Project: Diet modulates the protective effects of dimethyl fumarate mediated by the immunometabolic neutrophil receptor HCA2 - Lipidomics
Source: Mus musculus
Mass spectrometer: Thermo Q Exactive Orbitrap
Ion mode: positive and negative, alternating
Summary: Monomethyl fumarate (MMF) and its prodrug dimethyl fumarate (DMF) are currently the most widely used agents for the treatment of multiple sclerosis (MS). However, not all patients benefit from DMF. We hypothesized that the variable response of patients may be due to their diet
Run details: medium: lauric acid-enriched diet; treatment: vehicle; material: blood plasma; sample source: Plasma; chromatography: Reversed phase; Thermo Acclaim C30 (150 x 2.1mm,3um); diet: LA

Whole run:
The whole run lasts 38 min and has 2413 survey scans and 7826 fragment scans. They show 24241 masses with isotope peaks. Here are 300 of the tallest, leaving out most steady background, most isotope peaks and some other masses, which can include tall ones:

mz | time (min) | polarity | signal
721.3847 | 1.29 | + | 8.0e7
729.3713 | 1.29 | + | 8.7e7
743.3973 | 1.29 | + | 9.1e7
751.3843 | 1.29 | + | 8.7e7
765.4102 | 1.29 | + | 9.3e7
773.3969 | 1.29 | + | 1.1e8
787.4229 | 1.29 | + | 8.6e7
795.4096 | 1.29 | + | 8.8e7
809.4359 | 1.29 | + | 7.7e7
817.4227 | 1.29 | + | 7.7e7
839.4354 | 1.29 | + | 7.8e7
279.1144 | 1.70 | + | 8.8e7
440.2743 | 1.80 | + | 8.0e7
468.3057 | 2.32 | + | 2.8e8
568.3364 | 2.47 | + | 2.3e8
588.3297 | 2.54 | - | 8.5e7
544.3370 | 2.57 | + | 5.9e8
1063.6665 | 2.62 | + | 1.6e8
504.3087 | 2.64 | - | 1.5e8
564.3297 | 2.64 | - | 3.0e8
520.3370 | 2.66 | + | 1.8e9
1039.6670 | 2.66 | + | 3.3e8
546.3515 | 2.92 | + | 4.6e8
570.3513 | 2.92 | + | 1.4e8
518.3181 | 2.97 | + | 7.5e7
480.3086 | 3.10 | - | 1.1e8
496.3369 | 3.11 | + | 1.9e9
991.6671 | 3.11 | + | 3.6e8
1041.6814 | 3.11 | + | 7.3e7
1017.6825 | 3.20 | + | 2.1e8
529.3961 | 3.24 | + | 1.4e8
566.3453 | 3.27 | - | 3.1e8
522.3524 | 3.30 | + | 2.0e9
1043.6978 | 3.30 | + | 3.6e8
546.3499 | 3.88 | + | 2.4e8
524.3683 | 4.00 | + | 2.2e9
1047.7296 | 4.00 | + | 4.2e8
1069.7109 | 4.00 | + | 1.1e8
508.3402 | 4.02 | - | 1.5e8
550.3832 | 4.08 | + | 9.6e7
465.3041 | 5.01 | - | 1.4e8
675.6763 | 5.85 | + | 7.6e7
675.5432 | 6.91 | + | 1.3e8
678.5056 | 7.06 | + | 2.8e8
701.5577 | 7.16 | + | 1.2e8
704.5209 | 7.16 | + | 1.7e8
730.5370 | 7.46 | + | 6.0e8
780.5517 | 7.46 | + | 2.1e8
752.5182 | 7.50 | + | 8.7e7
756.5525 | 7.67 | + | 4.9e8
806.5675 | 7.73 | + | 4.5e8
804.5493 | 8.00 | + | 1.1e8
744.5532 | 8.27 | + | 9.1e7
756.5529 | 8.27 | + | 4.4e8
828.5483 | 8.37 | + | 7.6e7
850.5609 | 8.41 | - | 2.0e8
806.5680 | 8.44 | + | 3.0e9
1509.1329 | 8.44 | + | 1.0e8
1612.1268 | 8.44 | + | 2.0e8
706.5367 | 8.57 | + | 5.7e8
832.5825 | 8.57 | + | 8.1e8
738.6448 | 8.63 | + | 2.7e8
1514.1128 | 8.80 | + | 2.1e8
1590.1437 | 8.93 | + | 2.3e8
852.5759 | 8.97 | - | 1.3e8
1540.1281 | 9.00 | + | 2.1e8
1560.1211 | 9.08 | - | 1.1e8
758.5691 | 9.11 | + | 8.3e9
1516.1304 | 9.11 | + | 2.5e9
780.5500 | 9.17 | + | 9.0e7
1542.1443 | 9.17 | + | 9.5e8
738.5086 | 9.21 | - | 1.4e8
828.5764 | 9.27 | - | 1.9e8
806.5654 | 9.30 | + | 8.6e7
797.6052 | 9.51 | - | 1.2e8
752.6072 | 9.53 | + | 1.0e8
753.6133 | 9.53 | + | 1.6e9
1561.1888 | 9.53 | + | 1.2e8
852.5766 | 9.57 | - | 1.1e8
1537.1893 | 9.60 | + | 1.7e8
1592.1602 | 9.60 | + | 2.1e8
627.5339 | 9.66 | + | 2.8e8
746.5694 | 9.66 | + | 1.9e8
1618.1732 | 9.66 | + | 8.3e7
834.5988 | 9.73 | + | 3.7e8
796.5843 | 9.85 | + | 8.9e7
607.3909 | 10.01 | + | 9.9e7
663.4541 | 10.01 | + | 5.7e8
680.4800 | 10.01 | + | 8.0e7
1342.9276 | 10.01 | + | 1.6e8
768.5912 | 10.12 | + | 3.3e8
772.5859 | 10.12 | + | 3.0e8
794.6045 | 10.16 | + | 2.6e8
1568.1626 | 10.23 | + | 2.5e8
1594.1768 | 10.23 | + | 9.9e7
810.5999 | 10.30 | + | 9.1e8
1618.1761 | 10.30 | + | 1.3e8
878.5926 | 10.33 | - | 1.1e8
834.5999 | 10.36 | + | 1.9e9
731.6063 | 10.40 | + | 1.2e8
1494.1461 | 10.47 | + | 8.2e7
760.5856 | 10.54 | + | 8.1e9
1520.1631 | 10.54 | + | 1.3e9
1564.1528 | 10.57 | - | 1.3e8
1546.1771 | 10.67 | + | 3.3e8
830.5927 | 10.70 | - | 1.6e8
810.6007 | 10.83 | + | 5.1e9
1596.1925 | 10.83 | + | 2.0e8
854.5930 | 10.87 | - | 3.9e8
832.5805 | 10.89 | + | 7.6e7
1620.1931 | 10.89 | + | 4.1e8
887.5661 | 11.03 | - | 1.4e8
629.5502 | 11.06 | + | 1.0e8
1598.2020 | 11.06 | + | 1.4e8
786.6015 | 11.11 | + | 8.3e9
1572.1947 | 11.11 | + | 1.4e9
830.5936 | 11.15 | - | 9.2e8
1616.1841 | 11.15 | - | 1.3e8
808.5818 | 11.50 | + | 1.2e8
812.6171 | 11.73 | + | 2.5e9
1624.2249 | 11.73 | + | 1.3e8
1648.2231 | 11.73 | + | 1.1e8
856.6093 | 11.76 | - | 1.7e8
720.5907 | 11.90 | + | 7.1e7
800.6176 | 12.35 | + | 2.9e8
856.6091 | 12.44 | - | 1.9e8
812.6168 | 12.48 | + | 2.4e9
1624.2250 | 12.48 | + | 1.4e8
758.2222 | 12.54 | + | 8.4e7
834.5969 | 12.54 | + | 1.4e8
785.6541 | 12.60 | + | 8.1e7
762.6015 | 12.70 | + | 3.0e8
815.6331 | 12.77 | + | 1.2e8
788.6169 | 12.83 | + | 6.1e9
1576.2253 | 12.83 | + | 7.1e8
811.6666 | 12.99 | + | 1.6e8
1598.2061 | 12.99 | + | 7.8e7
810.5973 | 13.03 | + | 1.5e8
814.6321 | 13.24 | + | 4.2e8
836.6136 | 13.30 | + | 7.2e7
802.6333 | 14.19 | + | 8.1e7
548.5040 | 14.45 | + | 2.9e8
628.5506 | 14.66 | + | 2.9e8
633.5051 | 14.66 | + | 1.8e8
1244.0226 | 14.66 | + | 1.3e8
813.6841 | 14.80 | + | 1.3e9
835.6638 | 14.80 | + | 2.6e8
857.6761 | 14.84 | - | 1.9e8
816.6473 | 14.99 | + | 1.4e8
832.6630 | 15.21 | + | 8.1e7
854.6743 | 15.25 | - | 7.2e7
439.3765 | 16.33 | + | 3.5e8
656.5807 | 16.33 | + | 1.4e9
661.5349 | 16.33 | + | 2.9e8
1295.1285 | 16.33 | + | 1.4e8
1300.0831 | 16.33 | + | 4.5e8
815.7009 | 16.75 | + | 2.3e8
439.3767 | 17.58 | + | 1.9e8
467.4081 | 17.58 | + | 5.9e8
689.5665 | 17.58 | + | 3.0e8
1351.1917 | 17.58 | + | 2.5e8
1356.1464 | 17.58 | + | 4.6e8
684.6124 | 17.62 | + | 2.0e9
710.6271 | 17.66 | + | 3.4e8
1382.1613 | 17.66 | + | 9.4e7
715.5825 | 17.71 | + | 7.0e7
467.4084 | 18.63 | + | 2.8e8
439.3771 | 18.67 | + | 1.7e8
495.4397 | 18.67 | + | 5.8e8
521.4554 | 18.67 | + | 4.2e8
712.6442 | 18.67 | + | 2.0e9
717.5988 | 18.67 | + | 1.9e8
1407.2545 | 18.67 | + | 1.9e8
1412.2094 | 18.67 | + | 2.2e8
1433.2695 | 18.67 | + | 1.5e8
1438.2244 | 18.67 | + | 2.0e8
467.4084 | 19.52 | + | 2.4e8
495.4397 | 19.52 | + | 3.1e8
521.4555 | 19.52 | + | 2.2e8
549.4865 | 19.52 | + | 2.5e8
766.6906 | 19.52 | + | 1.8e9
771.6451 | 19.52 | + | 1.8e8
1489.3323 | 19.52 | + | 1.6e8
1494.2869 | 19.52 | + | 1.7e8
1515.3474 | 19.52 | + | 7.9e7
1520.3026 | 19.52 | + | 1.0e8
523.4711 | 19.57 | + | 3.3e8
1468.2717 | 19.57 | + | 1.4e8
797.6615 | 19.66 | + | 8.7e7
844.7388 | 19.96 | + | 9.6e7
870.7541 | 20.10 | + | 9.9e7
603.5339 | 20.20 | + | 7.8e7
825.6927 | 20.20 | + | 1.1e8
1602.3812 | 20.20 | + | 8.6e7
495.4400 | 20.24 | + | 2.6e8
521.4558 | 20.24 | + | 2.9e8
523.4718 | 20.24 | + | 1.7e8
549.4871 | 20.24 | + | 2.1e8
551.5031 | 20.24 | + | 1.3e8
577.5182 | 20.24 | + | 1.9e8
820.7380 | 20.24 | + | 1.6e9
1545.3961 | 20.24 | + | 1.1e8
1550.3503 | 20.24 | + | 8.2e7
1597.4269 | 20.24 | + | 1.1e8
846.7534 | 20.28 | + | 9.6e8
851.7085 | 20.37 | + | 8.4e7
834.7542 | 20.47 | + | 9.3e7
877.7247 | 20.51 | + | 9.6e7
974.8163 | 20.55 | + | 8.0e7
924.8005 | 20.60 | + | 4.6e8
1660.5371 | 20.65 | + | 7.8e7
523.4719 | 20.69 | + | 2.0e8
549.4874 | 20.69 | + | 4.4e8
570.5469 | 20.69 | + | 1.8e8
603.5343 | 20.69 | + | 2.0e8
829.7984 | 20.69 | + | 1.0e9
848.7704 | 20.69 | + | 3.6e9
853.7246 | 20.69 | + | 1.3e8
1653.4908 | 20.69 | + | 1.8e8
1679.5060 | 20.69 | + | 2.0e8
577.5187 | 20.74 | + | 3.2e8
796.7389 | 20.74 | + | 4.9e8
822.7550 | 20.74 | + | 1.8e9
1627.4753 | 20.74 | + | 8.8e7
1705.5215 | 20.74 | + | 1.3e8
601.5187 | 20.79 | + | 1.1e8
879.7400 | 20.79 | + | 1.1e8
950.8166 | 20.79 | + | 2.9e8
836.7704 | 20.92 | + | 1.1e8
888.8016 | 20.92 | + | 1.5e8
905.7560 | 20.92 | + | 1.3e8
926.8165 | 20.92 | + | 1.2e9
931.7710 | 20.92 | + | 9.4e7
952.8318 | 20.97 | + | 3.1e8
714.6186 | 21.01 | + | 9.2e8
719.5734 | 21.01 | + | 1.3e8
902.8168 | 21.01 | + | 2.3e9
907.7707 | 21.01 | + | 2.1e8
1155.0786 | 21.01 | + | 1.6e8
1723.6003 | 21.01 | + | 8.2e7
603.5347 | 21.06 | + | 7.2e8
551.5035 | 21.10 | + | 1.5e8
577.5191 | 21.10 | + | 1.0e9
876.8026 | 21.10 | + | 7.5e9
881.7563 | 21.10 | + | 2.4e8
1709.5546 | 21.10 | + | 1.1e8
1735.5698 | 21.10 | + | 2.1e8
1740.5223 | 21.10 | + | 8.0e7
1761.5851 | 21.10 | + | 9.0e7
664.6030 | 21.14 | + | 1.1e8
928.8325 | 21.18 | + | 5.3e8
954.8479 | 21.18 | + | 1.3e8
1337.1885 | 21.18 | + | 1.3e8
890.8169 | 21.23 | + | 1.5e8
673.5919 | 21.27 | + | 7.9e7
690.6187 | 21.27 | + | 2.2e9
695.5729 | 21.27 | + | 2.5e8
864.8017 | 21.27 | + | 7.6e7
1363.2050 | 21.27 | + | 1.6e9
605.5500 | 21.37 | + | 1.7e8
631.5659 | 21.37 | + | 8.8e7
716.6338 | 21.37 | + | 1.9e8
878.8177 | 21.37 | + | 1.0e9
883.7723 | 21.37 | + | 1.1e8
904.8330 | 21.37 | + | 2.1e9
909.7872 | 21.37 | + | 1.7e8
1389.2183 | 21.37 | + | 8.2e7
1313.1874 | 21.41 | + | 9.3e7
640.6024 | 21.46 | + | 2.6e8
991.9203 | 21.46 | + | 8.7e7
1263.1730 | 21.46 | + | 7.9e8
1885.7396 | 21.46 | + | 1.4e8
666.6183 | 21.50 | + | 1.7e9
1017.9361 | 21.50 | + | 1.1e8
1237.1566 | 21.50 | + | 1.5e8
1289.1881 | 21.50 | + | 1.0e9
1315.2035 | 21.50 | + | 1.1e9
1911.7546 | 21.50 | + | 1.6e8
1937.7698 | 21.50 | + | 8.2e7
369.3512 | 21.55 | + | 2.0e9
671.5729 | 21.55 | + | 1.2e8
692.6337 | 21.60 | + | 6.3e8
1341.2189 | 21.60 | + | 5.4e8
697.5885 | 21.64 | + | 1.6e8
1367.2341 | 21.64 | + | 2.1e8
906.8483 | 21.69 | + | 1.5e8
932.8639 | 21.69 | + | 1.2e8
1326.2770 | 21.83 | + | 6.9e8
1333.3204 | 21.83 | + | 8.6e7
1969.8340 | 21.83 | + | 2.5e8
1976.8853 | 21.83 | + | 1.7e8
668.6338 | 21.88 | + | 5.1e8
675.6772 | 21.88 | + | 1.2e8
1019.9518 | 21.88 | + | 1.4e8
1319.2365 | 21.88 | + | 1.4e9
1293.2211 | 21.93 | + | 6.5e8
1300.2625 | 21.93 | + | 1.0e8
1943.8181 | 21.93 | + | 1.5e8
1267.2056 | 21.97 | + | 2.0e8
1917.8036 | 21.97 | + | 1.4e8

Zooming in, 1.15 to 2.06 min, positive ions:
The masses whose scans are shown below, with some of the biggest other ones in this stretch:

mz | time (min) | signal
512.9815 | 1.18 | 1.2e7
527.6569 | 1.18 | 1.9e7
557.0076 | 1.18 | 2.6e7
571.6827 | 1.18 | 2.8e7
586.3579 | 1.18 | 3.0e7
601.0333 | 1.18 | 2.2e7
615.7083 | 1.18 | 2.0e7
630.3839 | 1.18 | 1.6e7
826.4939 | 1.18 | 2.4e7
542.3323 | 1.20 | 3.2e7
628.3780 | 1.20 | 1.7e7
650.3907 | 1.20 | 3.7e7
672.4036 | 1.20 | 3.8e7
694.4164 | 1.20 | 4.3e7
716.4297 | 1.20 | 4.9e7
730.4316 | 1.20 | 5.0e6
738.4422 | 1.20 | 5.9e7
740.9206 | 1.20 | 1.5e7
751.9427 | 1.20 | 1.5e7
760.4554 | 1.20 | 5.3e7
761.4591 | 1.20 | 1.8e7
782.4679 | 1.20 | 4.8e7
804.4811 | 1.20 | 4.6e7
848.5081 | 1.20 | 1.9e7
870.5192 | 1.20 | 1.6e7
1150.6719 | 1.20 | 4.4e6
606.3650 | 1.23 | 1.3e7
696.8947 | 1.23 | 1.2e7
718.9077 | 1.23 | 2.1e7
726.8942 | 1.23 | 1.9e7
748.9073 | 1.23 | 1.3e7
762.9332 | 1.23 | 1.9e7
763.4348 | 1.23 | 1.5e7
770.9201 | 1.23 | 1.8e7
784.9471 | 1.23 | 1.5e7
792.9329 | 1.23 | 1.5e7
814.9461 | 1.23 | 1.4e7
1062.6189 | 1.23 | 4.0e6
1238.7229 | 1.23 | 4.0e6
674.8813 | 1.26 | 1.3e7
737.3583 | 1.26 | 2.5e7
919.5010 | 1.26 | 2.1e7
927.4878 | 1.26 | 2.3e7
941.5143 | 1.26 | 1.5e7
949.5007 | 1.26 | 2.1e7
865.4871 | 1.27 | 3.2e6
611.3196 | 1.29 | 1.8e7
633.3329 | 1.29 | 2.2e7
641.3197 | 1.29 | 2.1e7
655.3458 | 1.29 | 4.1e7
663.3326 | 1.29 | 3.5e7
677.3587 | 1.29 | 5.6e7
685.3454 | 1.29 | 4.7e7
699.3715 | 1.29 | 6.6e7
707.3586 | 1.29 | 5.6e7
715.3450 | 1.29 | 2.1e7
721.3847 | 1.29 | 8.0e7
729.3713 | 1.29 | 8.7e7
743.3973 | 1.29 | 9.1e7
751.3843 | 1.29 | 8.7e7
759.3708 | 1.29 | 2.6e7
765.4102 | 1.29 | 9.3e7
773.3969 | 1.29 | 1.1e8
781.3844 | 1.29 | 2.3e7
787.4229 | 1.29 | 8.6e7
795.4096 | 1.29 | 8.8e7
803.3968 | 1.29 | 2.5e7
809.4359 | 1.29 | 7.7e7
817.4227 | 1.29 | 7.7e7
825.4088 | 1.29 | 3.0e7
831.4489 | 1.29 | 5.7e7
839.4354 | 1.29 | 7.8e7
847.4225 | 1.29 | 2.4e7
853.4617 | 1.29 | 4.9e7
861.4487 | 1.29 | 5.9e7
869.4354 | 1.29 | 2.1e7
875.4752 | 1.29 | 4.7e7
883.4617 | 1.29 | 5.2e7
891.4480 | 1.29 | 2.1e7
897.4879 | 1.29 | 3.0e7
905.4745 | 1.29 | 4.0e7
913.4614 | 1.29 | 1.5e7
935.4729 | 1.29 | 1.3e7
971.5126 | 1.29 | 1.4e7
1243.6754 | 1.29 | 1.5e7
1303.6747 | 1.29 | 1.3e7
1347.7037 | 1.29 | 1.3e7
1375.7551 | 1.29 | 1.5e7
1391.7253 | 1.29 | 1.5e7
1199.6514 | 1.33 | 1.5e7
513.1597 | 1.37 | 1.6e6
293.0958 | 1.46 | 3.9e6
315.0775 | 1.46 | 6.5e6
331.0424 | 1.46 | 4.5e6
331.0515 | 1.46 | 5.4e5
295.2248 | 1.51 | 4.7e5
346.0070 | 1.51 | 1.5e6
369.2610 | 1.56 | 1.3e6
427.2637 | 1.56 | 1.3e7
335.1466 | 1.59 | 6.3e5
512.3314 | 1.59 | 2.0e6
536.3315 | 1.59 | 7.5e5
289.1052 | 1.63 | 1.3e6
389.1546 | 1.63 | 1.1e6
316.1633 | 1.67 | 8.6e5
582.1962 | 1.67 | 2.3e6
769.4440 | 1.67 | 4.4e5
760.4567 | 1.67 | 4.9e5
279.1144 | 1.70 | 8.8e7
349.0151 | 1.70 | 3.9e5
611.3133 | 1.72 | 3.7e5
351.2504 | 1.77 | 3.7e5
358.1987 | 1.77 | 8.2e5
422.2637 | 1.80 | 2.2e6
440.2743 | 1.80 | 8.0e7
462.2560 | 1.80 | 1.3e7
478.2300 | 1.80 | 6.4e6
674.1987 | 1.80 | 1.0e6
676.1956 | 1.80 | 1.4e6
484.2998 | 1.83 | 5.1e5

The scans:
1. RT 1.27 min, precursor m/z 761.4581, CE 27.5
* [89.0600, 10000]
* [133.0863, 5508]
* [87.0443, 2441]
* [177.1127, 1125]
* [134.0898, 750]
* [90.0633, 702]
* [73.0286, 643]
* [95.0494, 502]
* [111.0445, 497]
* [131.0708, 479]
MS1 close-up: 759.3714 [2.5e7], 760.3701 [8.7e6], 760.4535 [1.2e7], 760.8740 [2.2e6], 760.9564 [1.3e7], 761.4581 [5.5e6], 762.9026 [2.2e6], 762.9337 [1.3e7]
Small ions: 89.0600 C4H9O2+, 87.0443 C4H7O2+, 73.0286 C3H5O2+. Often a marker: 89.0600 (polyethylene glycol unit); isomers are possible. No formula scored well. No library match.

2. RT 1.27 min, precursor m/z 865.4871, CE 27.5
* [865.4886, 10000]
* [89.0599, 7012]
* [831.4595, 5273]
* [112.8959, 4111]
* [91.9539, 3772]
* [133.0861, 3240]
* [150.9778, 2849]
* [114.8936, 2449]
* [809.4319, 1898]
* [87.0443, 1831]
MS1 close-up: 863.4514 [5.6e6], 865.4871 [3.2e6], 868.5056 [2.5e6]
Precursor loses C4H8 to 809.4319. Small ions: 89.0599 C4H9O2+, 87.0443 C4H7O2+. Often a marker: 89.0599 (polyethylene glycol unit); isomers are possible. No formula scored well. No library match.

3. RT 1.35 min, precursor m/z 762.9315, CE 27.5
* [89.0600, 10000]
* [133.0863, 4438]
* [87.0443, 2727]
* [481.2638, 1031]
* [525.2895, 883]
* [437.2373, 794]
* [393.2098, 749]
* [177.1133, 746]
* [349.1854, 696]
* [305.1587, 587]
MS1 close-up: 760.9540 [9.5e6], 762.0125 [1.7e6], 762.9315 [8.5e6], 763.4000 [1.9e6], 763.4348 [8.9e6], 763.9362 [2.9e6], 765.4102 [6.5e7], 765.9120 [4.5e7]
Reads as multiply charged ion. This ion alone may not settle the call. Estimated probability 0.90.

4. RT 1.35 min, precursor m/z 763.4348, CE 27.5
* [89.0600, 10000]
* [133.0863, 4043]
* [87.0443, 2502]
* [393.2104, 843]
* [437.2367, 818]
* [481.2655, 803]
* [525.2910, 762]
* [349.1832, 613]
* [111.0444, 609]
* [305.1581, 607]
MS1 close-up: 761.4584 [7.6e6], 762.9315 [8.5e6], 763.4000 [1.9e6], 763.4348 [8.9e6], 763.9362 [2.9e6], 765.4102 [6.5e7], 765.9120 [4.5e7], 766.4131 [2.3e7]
Small ions: 89.0600 C4H9O2+, 87.0443 C4H7O2+. Often a marker: 89.0600 (polyethylene glycol unit); isomers are possible. No formula scored well. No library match.

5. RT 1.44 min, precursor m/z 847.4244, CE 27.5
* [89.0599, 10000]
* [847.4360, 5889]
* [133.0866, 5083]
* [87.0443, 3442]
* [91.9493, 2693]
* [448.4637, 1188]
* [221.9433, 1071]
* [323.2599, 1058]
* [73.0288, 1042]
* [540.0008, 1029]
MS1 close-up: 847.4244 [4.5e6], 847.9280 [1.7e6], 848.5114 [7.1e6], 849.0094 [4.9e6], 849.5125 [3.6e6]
Small ions: 89.0599 C4H9O2+, 87.0443 C4H7O2+, 73.0288 C3H5O2+. Often a marker: 89.0599 (polyethylene glycol unit); isomers are possible. No formula scored well. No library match.

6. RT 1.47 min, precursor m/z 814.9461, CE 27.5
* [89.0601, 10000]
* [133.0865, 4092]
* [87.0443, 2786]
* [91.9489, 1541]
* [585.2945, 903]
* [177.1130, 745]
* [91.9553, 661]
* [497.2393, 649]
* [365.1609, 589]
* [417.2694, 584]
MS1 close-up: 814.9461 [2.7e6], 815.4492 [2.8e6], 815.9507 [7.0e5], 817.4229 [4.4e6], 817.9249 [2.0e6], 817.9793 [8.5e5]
Small ions: 89.0601 C4H9O2+, 87.0443 C4H7O2+. Often a marker: 89.0601 (polyethylene glycol unit); isomers are possible. No formula scored well. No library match.

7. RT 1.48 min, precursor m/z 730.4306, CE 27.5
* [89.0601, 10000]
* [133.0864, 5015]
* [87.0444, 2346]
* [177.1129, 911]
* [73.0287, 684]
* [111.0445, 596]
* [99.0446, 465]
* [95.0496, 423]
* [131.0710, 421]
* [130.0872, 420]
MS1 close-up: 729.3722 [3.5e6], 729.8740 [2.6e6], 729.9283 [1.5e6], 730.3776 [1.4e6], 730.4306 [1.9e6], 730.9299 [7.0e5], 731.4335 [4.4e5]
Small ions: 89.0601 C4H9O2+, 87.0444 C4H7O2+, 73.0287 C3H5O2+. Often a marker: 89.0601 (polyethylene glycol unit); isomers are possible. No formula scored well. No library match. The spectrum may be mixed.

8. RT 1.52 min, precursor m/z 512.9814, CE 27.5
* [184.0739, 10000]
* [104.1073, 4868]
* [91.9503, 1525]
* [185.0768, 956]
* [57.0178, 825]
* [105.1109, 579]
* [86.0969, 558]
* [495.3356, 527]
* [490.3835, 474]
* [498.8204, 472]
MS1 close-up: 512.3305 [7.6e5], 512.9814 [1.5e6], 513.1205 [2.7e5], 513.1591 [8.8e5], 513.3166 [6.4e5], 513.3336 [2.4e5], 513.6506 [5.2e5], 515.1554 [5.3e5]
Small ions: 104.1073 C5H14NO+, 86.0969 C5H12N+. Often a marker: 104.1073 (choline); isomers are possible. No formula scored well. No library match. The spectrum may be mixed.

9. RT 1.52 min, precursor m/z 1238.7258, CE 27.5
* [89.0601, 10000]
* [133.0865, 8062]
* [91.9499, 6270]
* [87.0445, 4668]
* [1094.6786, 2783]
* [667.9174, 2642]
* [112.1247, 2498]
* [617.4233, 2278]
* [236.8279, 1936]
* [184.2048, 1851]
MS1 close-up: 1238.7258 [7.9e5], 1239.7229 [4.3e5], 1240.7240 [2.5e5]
Small ions: 89.0601 C4H9O2+, 87.0445 C4H7O2+. Often a marker: 89.0601 (polyethylene glycol unit); isomers are possible. No formula scored well. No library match.

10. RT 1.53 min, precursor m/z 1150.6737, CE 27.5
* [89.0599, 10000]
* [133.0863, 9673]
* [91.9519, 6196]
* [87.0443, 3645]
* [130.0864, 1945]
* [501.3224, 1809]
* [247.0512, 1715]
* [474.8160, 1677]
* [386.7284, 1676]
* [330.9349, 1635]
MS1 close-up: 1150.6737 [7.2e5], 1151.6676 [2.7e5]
Small ions: 89.0599 C4H9O2+, 87.0443 C4H7O2+. Often a marker: 89.0599 (polyethylene glycol unit); isomers are possible. No formula scored well. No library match.

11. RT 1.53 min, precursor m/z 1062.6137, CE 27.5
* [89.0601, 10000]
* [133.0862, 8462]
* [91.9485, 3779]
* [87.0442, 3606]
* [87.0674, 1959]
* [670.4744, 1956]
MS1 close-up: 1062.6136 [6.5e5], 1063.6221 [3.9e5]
Small ions: 89.0601 C4H9O2+, 87.0442 C4H7O2+. Often a marker: 89.0601 (polyethylene glycol unit); isomers are possible. No formula scored well. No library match.

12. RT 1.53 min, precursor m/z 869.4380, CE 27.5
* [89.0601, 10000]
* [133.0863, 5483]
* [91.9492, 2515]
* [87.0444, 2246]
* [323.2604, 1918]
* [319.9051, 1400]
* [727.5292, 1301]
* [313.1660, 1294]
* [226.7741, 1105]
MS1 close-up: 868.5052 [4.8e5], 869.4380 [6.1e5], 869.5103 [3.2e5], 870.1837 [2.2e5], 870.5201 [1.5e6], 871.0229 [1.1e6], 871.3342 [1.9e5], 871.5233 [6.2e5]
Small ions: 89.0601 C4H9O2+, 87.0444 C4H7O2+. Often a marker: 89.0601 (polyethylene glycol unit); isomers are possible. No formula scored well. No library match.

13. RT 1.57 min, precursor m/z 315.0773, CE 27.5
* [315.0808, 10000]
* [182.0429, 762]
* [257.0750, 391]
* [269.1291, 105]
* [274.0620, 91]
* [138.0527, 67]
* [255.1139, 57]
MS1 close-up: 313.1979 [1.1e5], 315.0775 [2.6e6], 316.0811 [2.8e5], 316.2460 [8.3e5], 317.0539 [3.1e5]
[M+Na]+ of C10H16N2O8, probably EDTA, O=C(O)CN(CCN(CC(=O)O)CC(=O)O)CC(=O)O. Estimated probability 0.70.
Annotated peaks:
  138.0527 C5H9NNaO2+ (C5H7NO6 lost)
  182.0429 C6H9NNaO4+ (C4H7NO4 lost)
  257.0750 C8H14N2NaO6+ (C2H2O2 lost)
  315.0808 precursor
Chance of each structure for C10H16N2O8 [M+Na]+:
  EDTA, O=C(O)CN(CCN(CC(=O)O)CC(=O)O)CC(=O)O: 70%
  none of these: 30%

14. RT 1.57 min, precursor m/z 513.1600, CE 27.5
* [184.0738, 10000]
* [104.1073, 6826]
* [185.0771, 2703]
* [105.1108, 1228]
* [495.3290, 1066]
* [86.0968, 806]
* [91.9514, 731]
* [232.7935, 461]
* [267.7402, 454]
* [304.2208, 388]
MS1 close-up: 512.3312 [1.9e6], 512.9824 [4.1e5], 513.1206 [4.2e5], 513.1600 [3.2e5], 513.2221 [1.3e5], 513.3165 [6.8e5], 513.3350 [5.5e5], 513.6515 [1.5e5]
Small ions: 104.1073 C5H14NO+, 86.0968 C5H12N+. Often a marker: 104.1073 (choline); isomers are possible. No formula scored well. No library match. The spectrum may be mixed.

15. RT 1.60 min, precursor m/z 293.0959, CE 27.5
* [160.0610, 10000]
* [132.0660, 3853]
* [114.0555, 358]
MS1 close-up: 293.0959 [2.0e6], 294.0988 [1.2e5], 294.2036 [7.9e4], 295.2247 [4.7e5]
Elutes with scan 13, and together they fit one molecule, C10H16N2O8, as [M+Na]+ there and [M+H]+ here. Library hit: EDTA; C10H16N2O8; [M+H]+; O=C(O)CN(CCN(CC(=O)O)CC(=O)O)CC(=O)O. A positional isomer or stereoisomer could give the same spectrum. Class: Carboxylic acids and derivatives.
Annotated peaks:
  114.0555 C5H8NO2+ (C5H9NO6 lost)
  132.0660 C5H10NO3+ (C5H7NO5 lost)
  160.0610 C6H10NO4+ (piece *CCN(CC(=O)O)CC(=O)O)

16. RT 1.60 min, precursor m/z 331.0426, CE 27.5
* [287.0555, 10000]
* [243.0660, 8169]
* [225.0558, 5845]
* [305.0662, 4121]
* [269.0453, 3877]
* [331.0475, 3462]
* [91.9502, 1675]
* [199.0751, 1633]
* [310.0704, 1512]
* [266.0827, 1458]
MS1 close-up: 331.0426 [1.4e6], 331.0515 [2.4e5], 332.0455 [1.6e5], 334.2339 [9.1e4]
Precursor loses CO2 to 287.0555. Formula candidates: C16H11O8+, score 0.18; C10H20O6PS2+, score 0.09. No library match.

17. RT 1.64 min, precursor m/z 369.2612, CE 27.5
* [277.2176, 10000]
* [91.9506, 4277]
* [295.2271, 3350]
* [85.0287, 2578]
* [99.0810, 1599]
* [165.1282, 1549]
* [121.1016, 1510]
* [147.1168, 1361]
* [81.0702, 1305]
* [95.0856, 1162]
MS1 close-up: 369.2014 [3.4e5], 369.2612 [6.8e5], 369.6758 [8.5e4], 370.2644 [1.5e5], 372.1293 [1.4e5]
Tentative composition C21H37O5+. This ion alone may not settle the call. Estimated probability 0.67.
Annotated peaks:
  81.0702 C6H9+
  85.0287 C4H5O2+
  95.0856 C7H11+
  99.0810 C6H11O+
  121.1016 C9H13+
  147.1168 C11H15+
  165.1282 C11H17O+
  277.2176 C18H29O2+ (C3H8O3 lost)
  295.2271 C18H31O3+ (C3H6O2 lost)

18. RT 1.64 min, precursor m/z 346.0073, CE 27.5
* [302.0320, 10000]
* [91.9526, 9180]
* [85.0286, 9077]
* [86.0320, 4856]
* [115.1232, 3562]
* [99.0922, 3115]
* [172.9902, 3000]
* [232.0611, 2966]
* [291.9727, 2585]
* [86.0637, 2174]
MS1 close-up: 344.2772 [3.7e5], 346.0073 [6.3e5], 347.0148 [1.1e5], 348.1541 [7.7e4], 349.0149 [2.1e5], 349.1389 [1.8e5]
Small ions: 115.1232 C6H15N2+, 99.0922 C5H11N2+, 85.0286 C4H5O2+. No formula scored well. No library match.

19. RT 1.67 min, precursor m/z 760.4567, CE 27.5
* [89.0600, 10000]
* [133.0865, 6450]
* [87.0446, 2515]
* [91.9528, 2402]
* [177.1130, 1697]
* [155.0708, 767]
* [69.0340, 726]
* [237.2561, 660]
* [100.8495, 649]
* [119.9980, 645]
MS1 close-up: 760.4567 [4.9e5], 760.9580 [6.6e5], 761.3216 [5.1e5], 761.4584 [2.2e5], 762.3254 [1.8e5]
Small ions: 89.0600 C4H9O2+, 87.0446 C4H7O2+. Often a marker: 89.0600 (polyethylene glycol unit); isomers are possible. No formula scored well. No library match.

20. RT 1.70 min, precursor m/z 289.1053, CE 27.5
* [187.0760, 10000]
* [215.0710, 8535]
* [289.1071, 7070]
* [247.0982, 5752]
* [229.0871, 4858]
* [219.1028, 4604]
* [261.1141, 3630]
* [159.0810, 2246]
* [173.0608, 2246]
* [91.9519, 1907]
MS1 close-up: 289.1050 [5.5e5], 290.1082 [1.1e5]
Tentative composition C16H17O5+. Estimated probability 0.78.
Annotated peaks:
  159.0810 C11H11O+ (C5H6O4 lost)
  173.0608 C11H9O2+ (C5H8O3 lost)
  187.0760 C12H11O2+ (C4H6O3 lost)
  215.0710 C13H11O3+ (C3H6O2 lost)
  219.1028 C13H15O3+ (C3H2O2 lost)
  229.0871 C14H13O3+ (C2H4O2 lost)
  247.0982 C14H15O4+ (C2H2O lost)
  261.1141 C15H17O4+ (CO lost)
  289.1071 precursor

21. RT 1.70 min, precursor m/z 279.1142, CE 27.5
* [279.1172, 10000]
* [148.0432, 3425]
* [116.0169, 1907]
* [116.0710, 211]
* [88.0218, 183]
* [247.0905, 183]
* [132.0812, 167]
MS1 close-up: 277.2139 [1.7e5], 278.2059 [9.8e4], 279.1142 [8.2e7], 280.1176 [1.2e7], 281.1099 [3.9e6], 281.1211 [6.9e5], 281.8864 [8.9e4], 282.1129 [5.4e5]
Tentative composition C14H19N2O2S+. Estimated probability 0.74.
Annotated peaks:
  88.0218 C3H6NS+ (C11H13NO2 lost)
  116.0169 C4H6NOS+ (C10H13NO lost)
  116.0710 C5H10NO2+ (C9H9NS lost)
  132.0812 C9H10N+ (C5H9NO2S lost)
  148.0432 C5H10NO2S+ (C9H9N lost)
  247.0905 C13H15N2OS+ (CH4O lost)
  279.1172 precursor

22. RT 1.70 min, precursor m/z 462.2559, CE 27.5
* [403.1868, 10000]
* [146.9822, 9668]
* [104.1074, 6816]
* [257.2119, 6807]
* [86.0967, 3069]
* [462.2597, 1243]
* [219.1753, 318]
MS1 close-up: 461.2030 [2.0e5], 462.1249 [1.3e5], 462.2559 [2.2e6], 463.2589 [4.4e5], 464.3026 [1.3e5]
Probably LPC 12:0, C20H42NO7P, as [M+Na]+. Estimated probability 0.85.
Annotated peaks:
  86.0967 C5H12N+
  104.1074 C5H14NO+
  146.9822 C2H5NaO4P+
  257.2119 C15H29O3+
  403.1868 C17H33NaO7P+ (C3H9N lost)
  462.2597 precursor

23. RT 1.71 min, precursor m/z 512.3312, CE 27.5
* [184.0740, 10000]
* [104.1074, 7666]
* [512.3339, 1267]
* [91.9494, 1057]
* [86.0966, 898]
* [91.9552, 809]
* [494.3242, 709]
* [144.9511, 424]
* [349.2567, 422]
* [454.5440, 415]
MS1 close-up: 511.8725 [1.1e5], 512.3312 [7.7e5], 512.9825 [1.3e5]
A weak lead: LPC 16:0;O, C24H50NO8P, [M+H]+. This ion alone may not settle the call. Estimated probability 0.76.
Annotated peaks:
  86.0966 C5H12N+
  104.1074 C5H14NO+
  184.0740 C5H15NO4P+
  494.3242 C24H49NO7P+ (H2O lost)
  512.3339 precursor

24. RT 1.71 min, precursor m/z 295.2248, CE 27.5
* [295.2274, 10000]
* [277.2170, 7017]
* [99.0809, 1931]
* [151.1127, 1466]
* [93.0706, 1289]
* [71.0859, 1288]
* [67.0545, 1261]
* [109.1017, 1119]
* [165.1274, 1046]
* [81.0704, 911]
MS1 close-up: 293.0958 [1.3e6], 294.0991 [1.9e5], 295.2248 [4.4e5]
C18H31O3+; most likely C18H30O3 as [M+H]+. No structure assigned. Estimated probability 0.71.
Annotated peaks:
  67.0545 C5H7+
  71.0859 C5H11+
  81.0704 C6H9+
  93.0706 C7H9+
  99.0809 C6H11O+ (C12H20O2 lost)
  109.1017 C8H13+ (C10H18O3 lost)
  151.1127 C10H15O+ (C8H16O2 lost)
  165.1274 C11H17O+ (C7H14O2 lost)
  277.2170 C18H29O2+ (H2O lost)
  295.2274 precursor

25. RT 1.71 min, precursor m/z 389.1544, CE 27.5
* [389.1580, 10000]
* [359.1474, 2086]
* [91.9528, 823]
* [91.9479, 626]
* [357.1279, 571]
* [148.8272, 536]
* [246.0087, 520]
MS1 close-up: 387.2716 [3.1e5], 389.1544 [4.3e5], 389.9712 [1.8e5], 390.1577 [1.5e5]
Tentative composition C19H26NaO7+. This scan alone may not settle the call.

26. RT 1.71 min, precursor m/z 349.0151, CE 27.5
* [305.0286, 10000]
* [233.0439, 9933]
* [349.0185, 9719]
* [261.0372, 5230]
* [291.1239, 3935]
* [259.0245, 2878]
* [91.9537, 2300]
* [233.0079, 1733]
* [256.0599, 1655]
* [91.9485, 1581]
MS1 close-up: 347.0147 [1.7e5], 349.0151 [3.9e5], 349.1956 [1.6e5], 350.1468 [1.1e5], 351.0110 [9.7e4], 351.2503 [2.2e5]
Precursor loses CO2 to 305.0286. No formula scored well. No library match.

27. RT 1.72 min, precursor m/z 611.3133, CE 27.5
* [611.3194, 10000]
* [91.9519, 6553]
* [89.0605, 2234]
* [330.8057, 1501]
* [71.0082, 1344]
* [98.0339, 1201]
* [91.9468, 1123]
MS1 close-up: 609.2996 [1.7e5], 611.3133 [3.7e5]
Small ions: 98.0339 C3H4N3O+, 89.0605 C4H9O2+. Often a marker: 89.0605 (polyethylene glycol unit); isomers are possible. No formula scored well. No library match.

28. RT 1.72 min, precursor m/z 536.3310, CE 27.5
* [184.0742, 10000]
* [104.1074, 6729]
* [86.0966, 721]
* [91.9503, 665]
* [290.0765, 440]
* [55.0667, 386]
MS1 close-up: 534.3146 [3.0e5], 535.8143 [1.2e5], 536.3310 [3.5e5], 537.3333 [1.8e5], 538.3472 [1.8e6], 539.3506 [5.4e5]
A weak lead: LPC 18:2;O, C26H50NO8P, [M+H]+. Estimated probability 0.94.
Annotated peaks:
  86.0966 C5H12N+
  104.1074 C5H14NO+
  184.0742 C5H15NO4P+

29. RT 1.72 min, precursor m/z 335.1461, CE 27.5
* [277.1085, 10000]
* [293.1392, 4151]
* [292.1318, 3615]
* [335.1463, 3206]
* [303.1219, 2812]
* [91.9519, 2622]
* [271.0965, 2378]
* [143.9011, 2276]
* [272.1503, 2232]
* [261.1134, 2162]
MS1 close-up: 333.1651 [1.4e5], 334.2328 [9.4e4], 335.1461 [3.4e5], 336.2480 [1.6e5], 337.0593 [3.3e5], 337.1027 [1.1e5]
Precursor loses CH4O to 303.1219. No formula scored well. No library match.

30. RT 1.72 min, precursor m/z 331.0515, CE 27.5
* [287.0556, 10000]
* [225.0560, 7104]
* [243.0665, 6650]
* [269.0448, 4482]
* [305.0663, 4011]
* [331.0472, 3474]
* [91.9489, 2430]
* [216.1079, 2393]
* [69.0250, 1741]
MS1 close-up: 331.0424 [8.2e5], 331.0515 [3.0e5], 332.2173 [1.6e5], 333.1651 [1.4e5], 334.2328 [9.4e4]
Comes out with scan 13, and the two masses fit one molecule, C10H16N2O8, as [M+Na]+ there and [M+K]+ here. From this scan alone: Reads as calcium adduct ion (CaC15H15O6+). Estimated probability 0.77. The spectrum may be mixed.

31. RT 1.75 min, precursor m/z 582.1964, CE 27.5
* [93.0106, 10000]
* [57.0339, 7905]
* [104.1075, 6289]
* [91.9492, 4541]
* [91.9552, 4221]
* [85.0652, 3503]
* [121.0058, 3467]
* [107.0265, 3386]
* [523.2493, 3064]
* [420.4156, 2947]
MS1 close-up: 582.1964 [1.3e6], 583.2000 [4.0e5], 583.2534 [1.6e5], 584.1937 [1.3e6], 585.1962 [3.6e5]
Small ions: 104.1075 C5H14NO+, 57.0339 C3H5O+. Often a marker: 104.1075 (choline); isomers are possible. No formula scored well. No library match.

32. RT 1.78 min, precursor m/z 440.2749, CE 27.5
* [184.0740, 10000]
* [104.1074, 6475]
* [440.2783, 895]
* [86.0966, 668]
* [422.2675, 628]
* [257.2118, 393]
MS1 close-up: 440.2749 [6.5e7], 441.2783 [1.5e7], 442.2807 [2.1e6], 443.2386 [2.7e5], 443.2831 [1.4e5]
Comes out with scan 22, and the two masses fit one molecule, C20H42NO7P, as [M+Na]+ there and [M+H]+ here. LPC 12:0, C20H42NO7P, [M+H]+; lysophosphatidylcholine by its class-specific fragments. The spectrum gives chain length, not branching or attachment site.
Annotated peaks:
  86.0966 C5H12N+
  104.1074 C5H14NO+
  184.0740 C5H15NO4P+
  422.2675 C20H41NO6P+ (H2O lost)
  440.2783 precursor

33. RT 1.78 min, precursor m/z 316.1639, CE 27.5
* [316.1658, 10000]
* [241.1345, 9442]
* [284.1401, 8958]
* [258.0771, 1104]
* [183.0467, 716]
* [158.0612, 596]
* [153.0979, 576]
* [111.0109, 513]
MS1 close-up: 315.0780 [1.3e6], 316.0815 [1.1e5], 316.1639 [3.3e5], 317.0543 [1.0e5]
Precursor loses CH4O to 284.1401, C2H5NO2 to 241.1345. No formula scored well. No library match.

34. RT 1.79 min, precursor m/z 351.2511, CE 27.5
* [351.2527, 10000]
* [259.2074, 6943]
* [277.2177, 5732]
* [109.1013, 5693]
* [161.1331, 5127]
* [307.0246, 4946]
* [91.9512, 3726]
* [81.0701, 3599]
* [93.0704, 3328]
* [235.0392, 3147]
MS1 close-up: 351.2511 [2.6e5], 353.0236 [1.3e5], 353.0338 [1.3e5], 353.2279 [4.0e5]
A weak lead: MG 18:4, C21H34O4, [M+H]+. Estimated probability 0.55.
Annotated peaks:
  81.0701 C6H9+
  93.0704 C7H9+
  109.1013 C8H13+
  161.1331 C12H17+ (C9H18O4 lost)
  259.2074 C18H27O+ (C3H8O3 lost)
  277.2177 C18H29O2+ (C3H6O2 lost)
  351.2527 precursor

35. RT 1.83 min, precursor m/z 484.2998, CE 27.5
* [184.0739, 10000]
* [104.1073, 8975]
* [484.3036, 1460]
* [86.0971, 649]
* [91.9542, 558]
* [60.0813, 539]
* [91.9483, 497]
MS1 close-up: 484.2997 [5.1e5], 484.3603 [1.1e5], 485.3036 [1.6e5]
A weak lead: LPC 14:0;O, C22H46NO8P, [M+H]+. Estimated probability 0.94.
Annotated peaks:
  60.0813 C3H10N+
  86.0971 C5H12N+
  104.1073 C5H14NO+
  184.0739 C5H15NO4P+
  484.3036 precursor

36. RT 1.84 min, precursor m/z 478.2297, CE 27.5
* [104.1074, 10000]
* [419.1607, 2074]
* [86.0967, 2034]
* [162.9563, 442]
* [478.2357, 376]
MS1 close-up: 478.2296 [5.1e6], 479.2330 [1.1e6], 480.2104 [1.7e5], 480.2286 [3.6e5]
Appears at about the same time as scan 22, and together they fit one molecule, C20H42NO7P, as [M+Na]+ there and [M+K]+ here. From this scan alone: Precursor loses C3H9N to 419.1607. Small ions: 104.1074 C5H14NO+, 86.0967 C5H12N+. Often a marker: 104.1074 (choline), 86.0967 (leucine or isoleucine immonium); isomers are possible. No formula scored well. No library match.

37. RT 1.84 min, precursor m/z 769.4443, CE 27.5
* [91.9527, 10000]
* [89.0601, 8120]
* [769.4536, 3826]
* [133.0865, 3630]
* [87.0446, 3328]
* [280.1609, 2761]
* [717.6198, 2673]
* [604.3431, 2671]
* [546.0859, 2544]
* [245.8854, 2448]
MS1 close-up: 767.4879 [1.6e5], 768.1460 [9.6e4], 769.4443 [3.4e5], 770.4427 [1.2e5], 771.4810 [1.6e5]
Small ions: 89.0601 C4H9O2+, 87.0446 C4H7O2+. Often a marker: 89.0601 (polyethylene glycol unit); isomers are possible. No formula scored well. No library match.

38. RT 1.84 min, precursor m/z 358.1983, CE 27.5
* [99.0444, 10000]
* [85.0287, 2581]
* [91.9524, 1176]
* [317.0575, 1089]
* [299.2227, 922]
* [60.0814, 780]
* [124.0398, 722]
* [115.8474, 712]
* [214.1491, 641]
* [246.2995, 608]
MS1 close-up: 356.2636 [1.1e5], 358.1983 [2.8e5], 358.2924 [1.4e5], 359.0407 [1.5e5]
Small ions: 85.0287 C4H5O2+, 60.0814 C3H10N+. Often a marker: 85.0287 (the acylcarnitine marker); isomers are possible. No formula scored well. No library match.

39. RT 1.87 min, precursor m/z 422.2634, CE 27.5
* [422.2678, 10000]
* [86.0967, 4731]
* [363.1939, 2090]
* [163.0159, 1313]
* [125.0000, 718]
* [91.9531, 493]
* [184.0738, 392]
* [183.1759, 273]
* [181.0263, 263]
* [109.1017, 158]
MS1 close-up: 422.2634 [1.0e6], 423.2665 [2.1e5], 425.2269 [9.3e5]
Small ions: 86.0967 C5H12N+. Formula candidates: C20H41NO6P+, score 0.22. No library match.

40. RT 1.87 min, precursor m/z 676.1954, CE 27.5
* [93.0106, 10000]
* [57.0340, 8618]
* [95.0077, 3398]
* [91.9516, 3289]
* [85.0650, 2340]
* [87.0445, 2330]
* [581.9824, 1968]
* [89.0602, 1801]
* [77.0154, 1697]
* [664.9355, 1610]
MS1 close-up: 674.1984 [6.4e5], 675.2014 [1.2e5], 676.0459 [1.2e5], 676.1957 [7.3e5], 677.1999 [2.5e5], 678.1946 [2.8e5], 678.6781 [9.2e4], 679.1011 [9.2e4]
Small ions: 89.0602 C4H9O2+, 87.0445 C4H7O2+, 57.0340 C3H5O+. Often a marker: 89.0602 (polyethylene glycol unit); isomers are possible. No formula scored well. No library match.

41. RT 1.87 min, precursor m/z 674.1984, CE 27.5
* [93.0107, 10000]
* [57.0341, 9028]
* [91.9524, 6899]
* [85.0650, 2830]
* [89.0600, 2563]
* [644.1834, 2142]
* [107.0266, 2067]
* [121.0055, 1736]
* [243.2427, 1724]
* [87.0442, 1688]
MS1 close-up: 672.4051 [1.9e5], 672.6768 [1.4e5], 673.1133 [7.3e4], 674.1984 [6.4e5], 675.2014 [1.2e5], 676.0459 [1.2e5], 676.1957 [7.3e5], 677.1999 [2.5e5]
Small ions: 89.0600 C4H9O2+, 87.0442 C4H7O2+, 57.0341 C3H5O+. Often a marker: 89.0600 (polyethylene glycol unit); isomers are possible. No formula scored well. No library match.

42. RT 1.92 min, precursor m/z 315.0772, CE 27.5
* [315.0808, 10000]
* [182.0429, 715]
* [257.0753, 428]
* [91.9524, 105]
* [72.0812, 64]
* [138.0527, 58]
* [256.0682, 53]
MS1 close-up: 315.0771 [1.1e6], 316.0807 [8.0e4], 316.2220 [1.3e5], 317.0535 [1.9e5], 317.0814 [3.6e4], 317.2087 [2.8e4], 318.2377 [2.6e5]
[M+Na]+ of C10H16N2O8, probably EDTA, O=C(O)CN(CCN(CC(=O)O)CC(=O)O)CC(=O)O. Estimated probability 0.72.
Annotated peaks:
  72.0812 C4H10N+
  138.0527 C5H9NNaO2+ (C5H7NO6 lost)
  182.0429 C6H9NNaO4+ (C4H7NO4 lost)
  257.0753 C8H14N2NaO6+ (C2H2O2 lost)
  315.0808 precursor
Chance of each structure for C10H16N2O8 [M+Na]+:
  EDTA, O=C(O)CN(CCN(CC(=O)O)CC(=O)O)CC(=O)O: 72%
  none of these: 28%

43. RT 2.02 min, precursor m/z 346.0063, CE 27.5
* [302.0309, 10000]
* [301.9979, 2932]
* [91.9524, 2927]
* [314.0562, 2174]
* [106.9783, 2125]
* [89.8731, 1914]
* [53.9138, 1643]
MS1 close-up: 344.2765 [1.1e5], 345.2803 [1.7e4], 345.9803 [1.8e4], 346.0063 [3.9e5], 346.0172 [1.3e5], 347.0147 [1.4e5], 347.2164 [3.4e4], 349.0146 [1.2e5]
Reads as inorganic or metal-containing ion. This scan alone may not settle the call. Estimated probability 0.78.

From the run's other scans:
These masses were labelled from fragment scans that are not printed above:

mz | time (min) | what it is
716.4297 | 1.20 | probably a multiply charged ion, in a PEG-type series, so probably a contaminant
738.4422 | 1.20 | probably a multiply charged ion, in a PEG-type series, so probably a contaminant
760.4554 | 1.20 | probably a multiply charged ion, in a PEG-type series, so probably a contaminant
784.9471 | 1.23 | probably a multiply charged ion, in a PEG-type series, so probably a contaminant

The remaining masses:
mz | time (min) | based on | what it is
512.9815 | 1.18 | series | likely a PEG-type polymer or detergent, in a series with steps of C2H4O
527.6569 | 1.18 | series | likely a PEG-type polymer or detergent, in a series with steps of C2H4O
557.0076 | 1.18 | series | likely a PEG-type polymer or detergent, in a series with steps of C2H4O
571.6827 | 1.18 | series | likely a PEG-type polymer or detergent, in a series with steps of C2H4O
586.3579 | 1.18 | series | likely a PEG-type polymer or detergent, in a series with steps of C2H4O
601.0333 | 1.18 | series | likely a PEG-type polymer or detergent, in a series with steps of C2H4O
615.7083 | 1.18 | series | likely a PEG-type polymer or detergent, in a series with steps of C2H4O
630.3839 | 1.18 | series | likely a PEG-type polymer or detergent, in a series with steps of C2H4O
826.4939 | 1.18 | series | likely a PEG-type polymer or detergent, in a series with steps of C2H4O
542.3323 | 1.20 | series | likely a PEG-type polymer or detergent, in a series with steps of C2H4O
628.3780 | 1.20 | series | likely a PEG-type polymer or detergent, in a series with steps of C2H4O
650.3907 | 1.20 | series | likely a PEG-type polymer or detergent, in a series with steps of C2H4O
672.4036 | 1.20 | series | likely a PEG-type polymer or detergent, in a series with steps of C2H4O
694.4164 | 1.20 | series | likely a PEG-type polymer or detergent, in a series with steps of C2H4O
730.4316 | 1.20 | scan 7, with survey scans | probably an isotope peak of 729.9282
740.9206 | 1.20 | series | likely a PEG-type polymer or detergent, in a series with steps of C2H4O
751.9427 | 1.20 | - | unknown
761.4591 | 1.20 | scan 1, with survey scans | probably an isotope peak of 760.4554
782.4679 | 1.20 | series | likely a PEG-type polymer or detergent, in a series with steps of C2H4O
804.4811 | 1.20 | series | likely a PEG-type polymer or detergent, in a series with steps of C2H4O
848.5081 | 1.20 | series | likely a PEG-type polymer or detergent, in a series with steps of C2H4O
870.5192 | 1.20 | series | likely a PEG-type polymer or detergent, in a series with steps of C2H4O
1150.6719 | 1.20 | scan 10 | unknown
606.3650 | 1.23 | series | likely a PEG-type polymer or detergent, in a series with steps of C2H4O
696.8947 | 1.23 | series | likely a PEG-type polymer or detergent, in a series with steps of C2H4O
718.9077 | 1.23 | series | likely a PEG-type polymer or detergent, in a series with steps of C2H4O
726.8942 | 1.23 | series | likely a PEG-type polymer or detergent, in a series with steps of C2H4O
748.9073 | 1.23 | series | likely a PEG-type polymer or detergent, in a series with steps of C2H4O
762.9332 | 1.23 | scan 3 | probably a multiply charged ion, in a PEG-type series, so probably a contaminant
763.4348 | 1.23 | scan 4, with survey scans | probably an isotope peak of 762.9332
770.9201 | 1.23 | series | likely a PEG-type polymer or detergent, in a series with steps of C2H4O
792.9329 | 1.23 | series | likely a PEG-type polymer or detergent, in a series with steps of C2H4O
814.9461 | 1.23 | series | likely a PEG-type polymer or detergent, in a series with steps of C2H4O
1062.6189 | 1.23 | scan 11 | unknown
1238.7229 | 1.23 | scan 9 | unknown
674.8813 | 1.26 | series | likely a PEG-type polymer or detergent, in a series with steps of C2H4O
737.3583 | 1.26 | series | likely a PEG-type polymer or detergent, in a series with steps of C2H4O
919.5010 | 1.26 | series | likely a PEG-type polymer or detergent, in a series with steps of C2H4O
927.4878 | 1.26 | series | likely a PEG-type polymer or detergent, in a series with steps of C2H4O
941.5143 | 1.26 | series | likely a PEG-type polymer or detergent, in a series with steps of C2H4O
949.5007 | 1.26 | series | likely a PEG-type polymer or detergent, in a series with steps of C2H4O
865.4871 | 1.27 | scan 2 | unknown
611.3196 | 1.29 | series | likely a PEG-type polymer or detergent, in a series with steps of C2H4O
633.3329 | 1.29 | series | likely a PEG-type polymer or detergent, in a series with steps of C2H4O
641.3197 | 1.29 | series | likely a PEG-type polymer or detergent, in a series with steps of C2H4O
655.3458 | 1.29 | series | likely a PEG-type polymer or detergent, in a series with steps of C2H4O
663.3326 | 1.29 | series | likely a PEG-type polymer or detergent, in a series with steps of C2H4O
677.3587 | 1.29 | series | likely a PEG-type polymer or detergent, in a series with steps of C2H4O
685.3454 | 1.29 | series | likely a PEG-type polymer or detergent, in a series with steps of C2H4O
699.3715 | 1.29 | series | likely a PEG-type polymer or detergent, in a series with steps of C2H4O
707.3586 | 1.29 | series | likely a PEG-type polymer or detergent, in a series with steps of C2H4O
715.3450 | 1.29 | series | likely a PEG-type polymer or detergent, in a series with steps of C2H4O
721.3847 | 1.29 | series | likely a PEG-type polymer or detergent, in a series with steps of C2H4O
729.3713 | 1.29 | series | likely a PEG-type polymer or detergent, in a series with steps of C2H4O
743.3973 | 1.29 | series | likely a PEG-type polymer or detergent, in a series with steps of C2H4O
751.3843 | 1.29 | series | likely a PEG-type polymer or detergent, in a series with steps of C2H4O
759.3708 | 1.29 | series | likely a PEG-type polymer or detergent, in a series with steps of C2H4O
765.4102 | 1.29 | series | likely a PEG-type polymer or detergent, in a series with steps of C2H4O
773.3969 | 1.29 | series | likely a PEG-type polymer or detergent, in a series with steps of C2H4O
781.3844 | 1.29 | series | likely a PEG-type polymer or detergent, in a series with steps of C2H4O
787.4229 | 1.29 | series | likely a PEG-type polymer or detergent, in a series with steps of C2H4O
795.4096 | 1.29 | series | likely a PEG-type polymer or detergent, in a series with steps of C2H4O
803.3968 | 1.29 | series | likely a PEG-type polymer or detergent, in a series with steps of C2H4O
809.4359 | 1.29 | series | likely a PEG-type polymer or detergent, in a series with steps of C2H4O
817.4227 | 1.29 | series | likely a PEG-type polymer or detergent, in a series with steps of C2H4O
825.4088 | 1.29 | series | likely a PEG-type polymer or detergent, in a series with steps of C2H4O
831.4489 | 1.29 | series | likely a PEG-type polymer or detergent, in a series with steps of C2H4O
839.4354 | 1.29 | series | likely a PEG-type polymer or detergent, in a series with steps of C2H4O
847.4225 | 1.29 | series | likely a PEG-type polymer or detergent, in a series with steps of C2H4O
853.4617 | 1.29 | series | likely a PEG-type polymer or detergent, in a series with steps of C2H4O
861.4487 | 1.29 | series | likely a PEG-type polymer or detergent, in a series with steps of C2H4O
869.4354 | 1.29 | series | likely a PEG-type polymer or detergent, in a series with steps of C2H4O
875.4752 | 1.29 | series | likely a PEG-type polymer or detergent, in a series with steps of C2H4O
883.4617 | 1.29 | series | likely a PEG-type polymer or detergent, in a series with steps of C2H4O
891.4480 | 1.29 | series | likely a PEG-type polymer or detergent, in a series with steps of C2H4O
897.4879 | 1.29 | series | likely a PEG-type polymer or detergent, in a series with steps of C2H4O
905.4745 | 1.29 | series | likely a PEG-type polymer or detergent, in a series with steps of C2H4O
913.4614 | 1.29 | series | likely a PEG-type polymer or detergent, in a series with steps of C2H4O
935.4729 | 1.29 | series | likely a PEG-type polymer or detergent, in a series with steps of C2H4O
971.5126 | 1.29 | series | likely a PEG-type polymer or detergent, in a series with steps of C2H4O
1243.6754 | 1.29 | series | likely a PEG-type polymer or detergent, in a series with steps of C2H4O
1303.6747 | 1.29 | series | likely a PEG-type polymer or detergent, in a series with steps of C2H4O
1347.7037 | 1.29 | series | likely a PEG-type polymer or detergent, in a series with steps of C2H4O
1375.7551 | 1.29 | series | likely a PEG-type polymer or detergent, in a series with steps of C2H4O
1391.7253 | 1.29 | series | likely a PEG-type polymer or detergent, in a series with steps of C2H4O
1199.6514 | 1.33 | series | likely a PEG-type polymer or detergent, in a series with steps of C2H4O
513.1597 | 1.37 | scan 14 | unknown
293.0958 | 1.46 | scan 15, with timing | probably [M+H]+ of the molecule that gives 315.0775 (likely EDTA), usually a lab contaminant
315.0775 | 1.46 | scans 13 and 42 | likely EDTA, C10H16N2O8 [M+Na]+, usually a lab contaminant
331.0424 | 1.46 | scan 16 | unknown
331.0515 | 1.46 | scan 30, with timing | probably [M+K]+ of the molecule that gives 315.0775 (likely EDTA), usually a lab contaminant
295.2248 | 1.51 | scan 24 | probably C18H30O3 [M+H]+
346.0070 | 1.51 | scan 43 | probably an inorganic or metal-containing ion
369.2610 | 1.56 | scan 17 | tentatively C21H37O5+
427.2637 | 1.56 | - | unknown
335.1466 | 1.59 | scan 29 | unknown
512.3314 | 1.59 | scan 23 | tentatively LPC 16:0;O, C24H50NO8P [M+H]+
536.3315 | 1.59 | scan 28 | tentatively LPC 18:2;O, C26H50NO8P [M+H]+
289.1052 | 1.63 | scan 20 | tentatively C16H17O5+
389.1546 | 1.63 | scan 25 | tentatively C19H26NaO7+
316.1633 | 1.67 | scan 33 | unknown
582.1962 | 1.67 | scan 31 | unknown
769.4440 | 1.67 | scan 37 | unknown
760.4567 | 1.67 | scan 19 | unknown
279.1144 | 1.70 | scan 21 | tentatively C14H19N2O2S+
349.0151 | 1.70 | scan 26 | unknown
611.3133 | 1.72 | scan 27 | unknown
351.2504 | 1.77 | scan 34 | tentatively MG 18:4, C21H34O4 [M+H]+
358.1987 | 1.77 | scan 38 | unknown
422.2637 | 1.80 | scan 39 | unknown
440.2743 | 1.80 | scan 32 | LPC 12:0, C20H42NO7P [M+H]+
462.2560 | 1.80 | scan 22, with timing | probably [M+Na]+ of the molecule that gives 440.2743 (LPC 12:0)
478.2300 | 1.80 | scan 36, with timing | probably [M+K]+ of the molecule that gives 440.2743 (LPC 12:0)
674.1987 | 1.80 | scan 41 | unknown
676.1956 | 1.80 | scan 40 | unknown
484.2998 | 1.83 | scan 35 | tentatively LPC 14:0;O, C22H46NO8P [M+H]+

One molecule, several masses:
- At 1.46 min, 3 masses probably come from one molecule, likely EDTA (C10H16N2O8), usually a lab contaminant: 315.0775 [M+Na]+, 293.0958 [M+H]+ and 331.0515 [M+K]+.
- At 1.80 min, 3 masses probably come from one molecule, LPC 12:0 (C20H42NO7P): 440.2743 [M+H]+, 462.2560 [M+Na]+ and 478.2300 [M+K]+.